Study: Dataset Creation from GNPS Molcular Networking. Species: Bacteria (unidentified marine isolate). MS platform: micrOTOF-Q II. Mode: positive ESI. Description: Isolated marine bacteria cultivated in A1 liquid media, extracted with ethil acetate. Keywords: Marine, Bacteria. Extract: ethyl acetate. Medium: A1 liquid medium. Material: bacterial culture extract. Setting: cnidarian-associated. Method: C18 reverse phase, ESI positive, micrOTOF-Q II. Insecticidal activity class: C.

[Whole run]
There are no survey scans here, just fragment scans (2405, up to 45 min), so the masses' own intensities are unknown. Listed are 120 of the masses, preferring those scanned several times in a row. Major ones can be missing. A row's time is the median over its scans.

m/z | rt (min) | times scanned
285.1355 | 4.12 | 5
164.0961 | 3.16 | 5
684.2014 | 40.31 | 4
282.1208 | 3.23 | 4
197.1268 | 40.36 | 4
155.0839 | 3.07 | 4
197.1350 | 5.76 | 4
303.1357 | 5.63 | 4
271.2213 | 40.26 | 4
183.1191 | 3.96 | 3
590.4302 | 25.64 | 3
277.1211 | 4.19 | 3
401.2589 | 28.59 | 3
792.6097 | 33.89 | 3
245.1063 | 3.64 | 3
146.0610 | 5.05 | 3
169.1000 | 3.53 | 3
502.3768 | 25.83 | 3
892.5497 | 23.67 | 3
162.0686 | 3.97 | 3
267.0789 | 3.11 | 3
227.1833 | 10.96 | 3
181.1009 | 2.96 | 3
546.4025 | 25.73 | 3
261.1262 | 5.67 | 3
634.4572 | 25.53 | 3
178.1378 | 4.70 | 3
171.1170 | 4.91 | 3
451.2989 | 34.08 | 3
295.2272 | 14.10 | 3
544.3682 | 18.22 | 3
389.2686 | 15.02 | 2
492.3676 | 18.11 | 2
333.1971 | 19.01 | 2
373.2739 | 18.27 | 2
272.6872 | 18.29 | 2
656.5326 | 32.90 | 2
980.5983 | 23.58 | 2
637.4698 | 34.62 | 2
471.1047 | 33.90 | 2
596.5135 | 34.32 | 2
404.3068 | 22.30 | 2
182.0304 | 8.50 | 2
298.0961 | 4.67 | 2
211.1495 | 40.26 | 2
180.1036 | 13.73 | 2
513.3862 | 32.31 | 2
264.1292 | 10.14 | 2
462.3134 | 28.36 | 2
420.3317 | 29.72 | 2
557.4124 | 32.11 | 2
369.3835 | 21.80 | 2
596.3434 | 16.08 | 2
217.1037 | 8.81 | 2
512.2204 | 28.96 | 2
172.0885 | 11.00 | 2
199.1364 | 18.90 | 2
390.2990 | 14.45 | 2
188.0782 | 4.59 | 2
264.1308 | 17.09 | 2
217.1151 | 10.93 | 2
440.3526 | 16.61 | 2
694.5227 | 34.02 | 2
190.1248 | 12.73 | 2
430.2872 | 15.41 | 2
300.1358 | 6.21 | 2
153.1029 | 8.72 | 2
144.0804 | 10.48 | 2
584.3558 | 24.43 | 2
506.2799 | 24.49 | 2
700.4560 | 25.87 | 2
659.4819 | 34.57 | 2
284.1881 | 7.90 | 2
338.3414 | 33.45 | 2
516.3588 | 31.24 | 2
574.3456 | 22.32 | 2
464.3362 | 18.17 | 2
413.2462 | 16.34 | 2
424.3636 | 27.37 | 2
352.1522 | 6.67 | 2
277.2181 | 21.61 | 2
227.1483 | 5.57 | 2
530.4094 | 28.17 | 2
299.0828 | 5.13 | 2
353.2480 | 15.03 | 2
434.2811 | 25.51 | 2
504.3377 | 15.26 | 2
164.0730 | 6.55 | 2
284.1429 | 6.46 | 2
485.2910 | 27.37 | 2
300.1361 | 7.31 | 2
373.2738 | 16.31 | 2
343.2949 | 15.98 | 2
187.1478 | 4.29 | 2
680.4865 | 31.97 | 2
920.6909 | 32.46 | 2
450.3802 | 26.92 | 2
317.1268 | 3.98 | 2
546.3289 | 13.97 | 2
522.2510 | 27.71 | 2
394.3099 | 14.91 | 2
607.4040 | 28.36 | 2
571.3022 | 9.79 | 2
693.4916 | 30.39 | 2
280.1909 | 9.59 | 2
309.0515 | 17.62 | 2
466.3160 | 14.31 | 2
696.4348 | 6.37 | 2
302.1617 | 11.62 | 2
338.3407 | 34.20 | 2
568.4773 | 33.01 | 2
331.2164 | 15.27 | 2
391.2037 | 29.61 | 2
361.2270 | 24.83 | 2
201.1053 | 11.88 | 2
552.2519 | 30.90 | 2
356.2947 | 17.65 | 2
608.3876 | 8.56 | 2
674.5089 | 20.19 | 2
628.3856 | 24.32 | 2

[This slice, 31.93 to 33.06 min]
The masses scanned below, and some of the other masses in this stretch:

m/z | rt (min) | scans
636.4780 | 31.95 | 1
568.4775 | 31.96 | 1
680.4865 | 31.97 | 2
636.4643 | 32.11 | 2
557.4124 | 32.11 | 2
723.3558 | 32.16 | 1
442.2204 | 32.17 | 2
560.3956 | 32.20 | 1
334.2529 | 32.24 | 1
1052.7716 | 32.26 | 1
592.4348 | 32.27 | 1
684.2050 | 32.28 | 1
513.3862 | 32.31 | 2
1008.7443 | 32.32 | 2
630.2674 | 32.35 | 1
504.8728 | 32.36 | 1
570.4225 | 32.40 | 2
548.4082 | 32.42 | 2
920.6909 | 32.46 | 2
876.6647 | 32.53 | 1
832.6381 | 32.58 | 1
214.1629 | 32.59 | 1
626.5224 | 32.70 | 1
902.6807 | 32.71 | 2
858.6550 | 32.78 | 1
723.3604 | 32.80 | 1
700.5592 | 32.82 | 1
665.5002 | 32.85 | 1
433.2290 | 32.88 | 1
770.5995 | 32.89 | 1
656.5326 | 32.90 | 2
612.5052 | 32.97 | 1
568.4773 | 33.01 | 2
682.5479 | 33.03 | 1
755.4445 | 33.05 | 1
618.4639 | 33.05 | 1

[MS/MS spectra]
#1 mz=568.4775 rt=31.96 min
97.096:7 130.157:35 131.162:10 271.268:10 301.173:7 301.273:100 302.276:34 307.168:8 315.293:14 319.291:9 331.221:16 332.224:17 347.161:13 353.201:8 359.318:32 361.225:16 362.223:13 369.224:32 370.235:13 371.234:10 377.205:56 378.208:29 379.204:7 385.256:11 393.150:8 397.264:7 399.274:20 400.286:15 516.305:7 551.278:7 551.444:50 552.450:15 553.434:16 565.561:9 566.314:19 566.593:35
Tentative composition C30H66NO8+. The call may need more than this one scan. Much of the strong signal is not assigned to this ion.

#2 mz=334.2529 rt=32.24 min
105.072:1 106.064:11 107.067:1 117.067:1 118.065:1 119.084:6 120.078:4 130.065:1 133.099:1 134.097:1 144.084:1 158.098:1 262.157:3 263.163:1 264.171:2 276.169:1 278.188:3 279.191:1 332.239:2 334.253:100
Tentative composition C24H32N+.
Structure candidates for C24H31N [M+H]+, most likely first:
- CC12CCCCC1=CCC1C2CCC2(C)C(c3cccnc3)=CCC12: 0.12
- other: 0.88

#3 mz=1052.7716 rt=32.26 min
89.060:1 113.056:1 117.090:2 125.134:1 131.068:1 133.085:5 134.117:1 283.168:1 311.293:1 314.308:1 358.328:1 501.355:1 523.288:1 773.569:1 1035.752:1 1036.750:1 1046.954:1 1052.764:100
Tentative composition C52H110NO19+. A better scan would help confirm this.
Structure candidates for C52H106O19 [M+NH4]+, most likely first:
- CCCCCCCCCCCCCCCCOCCOCCOCCOCCOCCOCCOCCOCCOCCOCCOCCOCCOCCOCCOCCOCCOCCOCCO: 0.29
- other: 0.71

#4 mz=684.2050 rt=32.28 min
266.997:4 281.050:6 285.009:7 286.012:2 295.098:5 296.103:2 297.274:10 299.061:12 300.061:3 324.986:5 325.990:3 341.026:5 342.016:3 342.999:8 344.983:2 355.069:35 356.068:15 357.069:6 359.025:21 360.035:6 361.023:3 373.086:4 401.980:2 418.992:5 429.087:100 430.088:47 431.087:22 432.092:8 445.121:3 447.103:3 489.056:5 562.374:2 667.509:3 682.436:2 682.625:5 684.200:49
Reads as siloxane background ion.

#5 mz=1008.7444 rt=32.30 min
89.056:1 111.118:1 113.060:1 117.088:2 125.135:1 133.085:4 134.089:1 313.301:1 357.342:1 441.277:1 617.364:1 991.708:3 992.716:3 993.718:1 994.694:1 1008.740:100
Tentative composition C50H106NO18+.

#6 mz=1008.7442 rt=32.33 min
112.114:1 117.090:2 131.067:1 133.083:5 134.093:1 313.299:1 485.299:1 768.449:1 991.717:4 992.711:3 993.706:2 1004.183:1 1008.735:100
Tentative composition C50H106NO18+.

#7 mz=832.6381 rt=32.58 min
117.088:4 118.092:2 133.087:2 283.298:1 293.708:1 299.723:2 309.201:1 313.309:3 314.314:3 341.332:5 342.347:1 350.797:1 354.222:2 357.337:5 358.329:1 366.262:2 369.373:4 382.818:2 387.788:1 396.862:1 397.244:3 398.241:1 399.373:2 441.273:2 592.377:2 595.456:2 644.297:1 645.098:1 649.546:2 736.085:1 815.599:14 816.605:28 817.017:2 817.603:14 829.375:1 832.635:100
Tentative composition C42H90NO14+. A better scan would help confirm this.

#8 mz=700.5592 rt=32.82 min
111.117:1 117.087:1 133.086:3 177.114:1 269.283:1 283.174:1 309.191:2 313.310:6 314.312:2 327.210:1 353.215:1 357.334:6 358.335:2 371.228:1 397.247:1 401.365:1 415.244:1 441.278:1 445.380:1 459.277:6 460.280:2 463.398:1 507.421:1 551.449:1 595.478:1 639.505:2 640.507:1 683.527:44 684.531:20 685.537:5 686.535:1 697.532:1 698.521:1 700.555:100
Likely formula C36H74O11 ([M+NH4]+, ion C36H78NO11+).
Structure candidates for C36H74O11 [M+NH4]+, most likely first:
- CCCCCCCCCCCCCCCCOCCOCCOCCOCCOCCOCCOCCOCCOCCOCCO: 0.48
- other: 0.52

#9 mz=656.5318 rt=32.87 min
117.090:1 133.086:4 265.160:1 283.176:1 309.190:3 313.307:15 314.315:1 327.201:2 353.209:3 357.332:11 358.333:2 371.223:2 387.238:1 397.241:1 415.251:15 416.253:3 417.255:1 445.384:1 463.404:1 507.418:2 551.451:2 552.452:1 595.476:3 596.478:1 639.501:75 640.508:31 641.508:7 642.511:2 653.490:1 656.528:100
[M+NH4]+ of C34H70O10; a weak lead is CCCCCCCCCCCCCCCCOCCOCCOCCOCCOCCOCCOCCOCCOCCO or something close to it. Class: Organooxygen compounds.

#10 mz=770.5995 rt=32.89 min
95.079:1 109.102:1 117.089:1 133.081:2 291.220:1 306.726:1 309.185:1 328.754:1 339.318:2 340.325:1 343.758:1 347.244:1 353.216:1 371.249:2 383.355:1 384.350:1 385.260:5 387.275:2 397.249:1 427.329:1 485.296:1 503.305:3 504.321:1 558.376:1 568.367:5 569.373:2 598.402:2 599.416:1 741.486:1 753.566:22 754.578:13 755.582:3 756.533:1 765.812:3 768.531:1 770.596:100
Tentative composition C40H84NO12+. A better scan would help confirm this.

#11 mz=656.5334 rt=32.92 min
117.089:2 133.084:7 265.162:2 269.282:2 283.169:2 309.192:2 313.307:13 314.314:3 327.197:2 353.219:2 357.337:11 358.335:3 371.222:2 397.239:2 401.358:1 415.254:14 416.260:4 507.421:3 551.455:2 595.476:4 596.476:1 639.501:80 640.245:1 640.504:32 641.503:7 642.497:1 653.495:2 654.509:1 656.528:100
[M+NH4]+ of C34H70O10; a weak lead is CCCCCCCCCCCCCCCCOCCOCCOCCOCCOCCOCCOCCOCCOCCO or something close to it. Class: Organooxygen compounds.

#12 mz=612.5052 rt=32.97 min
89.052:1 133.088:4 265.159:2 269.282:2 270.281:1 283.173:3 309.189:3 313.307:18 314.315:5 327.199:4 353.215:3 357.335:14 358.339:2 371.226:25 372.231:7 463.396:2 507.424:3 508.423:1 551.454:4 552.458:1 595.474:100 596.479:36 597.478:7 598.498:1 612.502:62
[M+NH4]+ of C32H66O9; a weak lead is CCCCCCCCCCCCCCCCOCCOCCOCCOCCOCCOCCOCCOCCO or something close to it. Class: Organooxygen compounds.

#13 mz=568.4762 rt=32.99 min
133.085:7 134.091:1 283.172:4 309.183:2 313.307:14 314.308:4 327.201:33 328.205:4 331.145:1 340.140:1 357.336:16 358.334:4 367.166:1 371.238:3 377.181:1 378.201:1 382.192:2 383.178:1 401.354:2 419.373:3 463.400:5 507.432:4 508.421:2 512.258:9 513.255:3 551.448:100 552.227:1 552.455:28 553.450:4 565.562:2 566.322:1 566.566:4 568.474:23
[M+NH4]+ of C30H62O8; a weak lead is CCCCCCCCCCCCCCCCOCCOCCOCCOCCOCCOCCOCCO or something close to it. Class: Organooxygen compounds.

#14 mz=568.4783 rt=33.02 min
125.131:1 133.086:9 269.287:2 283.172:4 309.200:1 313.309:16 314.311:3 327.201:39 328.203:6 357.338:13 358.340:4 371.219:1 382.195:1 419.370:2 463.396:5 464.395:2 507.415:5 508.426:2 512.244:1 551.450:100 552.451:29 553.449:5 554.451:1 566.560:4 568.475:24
[M+NH4]+ of C30H62O8; a weak lead is CCCCCCCCCCCCCCCCOCCOCCOCCOCCOCCOCCOCCO or something close to it. Class: Organooxygen compounds.

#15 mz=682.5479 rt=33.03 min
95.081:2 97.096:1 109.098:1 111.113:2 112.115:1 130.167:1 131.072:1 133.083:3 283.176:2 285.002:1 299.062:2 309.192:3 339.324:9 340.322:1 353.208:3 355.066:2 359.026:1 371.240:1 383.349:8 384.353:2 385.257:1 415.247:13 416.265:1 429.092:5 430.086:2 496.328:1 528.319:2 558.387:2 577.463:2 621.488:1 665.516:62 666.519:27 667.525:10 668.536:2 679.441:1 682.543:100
Tentative composition C36H76NO10+.

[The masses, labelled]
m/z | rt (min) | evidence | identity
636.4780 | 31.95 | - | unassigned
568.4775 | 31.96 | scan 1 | tentatively C30H66NO8+ (the spectrum may be mixed), in a PEG-type series, so probably a contaminant
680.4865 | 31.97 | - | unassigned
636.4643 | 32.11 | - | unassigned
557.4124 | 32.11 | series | probably an ethoxylated polymer, in a series with steps of C2H4O
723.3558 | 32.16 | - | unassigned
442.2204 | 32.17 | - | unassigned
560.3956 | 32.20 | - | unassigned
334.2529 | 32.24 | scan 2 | tentatively C24H32N+
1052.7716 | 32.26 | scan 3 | tentatively C52H110NO19+
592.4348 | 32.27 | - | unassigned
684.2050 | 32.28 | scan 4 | probably a siloxane background ion
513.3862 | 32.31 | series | probably an ethoxylated polymer, in a series with steps of C2H4O
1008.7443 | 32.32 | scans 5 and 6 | tentatively C50H106NO18+
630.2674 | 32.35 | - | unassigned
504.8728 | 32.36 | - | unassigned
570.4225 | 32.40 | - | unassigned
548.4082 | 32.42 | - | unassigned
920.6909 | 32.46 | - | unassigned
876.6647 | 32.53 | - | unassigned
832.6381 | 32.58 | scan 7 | tentatively C42H90NO14+
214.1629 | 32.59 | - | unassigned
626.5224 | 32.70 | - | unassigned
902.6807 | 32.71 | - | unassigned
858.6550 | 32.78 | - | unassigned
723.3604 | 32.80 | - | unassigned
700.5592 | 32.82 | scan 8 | probably C36H74O11 [M+NH4]+, in a PEG-type series, so probably a contaminant
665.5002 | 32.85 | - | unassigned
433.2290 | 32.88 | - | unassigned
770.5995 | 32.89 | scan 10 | tentatively C40H84NO12+
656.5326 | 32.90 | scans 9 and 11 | tentatively CCCCCCCCCCCCCCCCOCCOCCOCCOCCOCCOCCOCCOCCOCCO or an isomer, C34H70O10 [M+NH4]+, usually a lab contaminant
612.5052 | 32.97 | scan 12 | tentatively CCCCCCCCCCCCCCCCOCCOCCOCCOCCOCCOCCOCCOCCO or an isomer, C32H66O9 [M+NH4]+, usually a lab contaminant
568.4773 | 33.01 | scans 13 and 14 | tentatively CCCCCCCCCCCCCCCCOCCOCCOCCOCCOCCOCCOCCO or an isomer, C30H62O8 [M+NH4]+, usually a lab contaminant
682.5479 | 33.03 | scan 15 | tentatively C36H76NO10+
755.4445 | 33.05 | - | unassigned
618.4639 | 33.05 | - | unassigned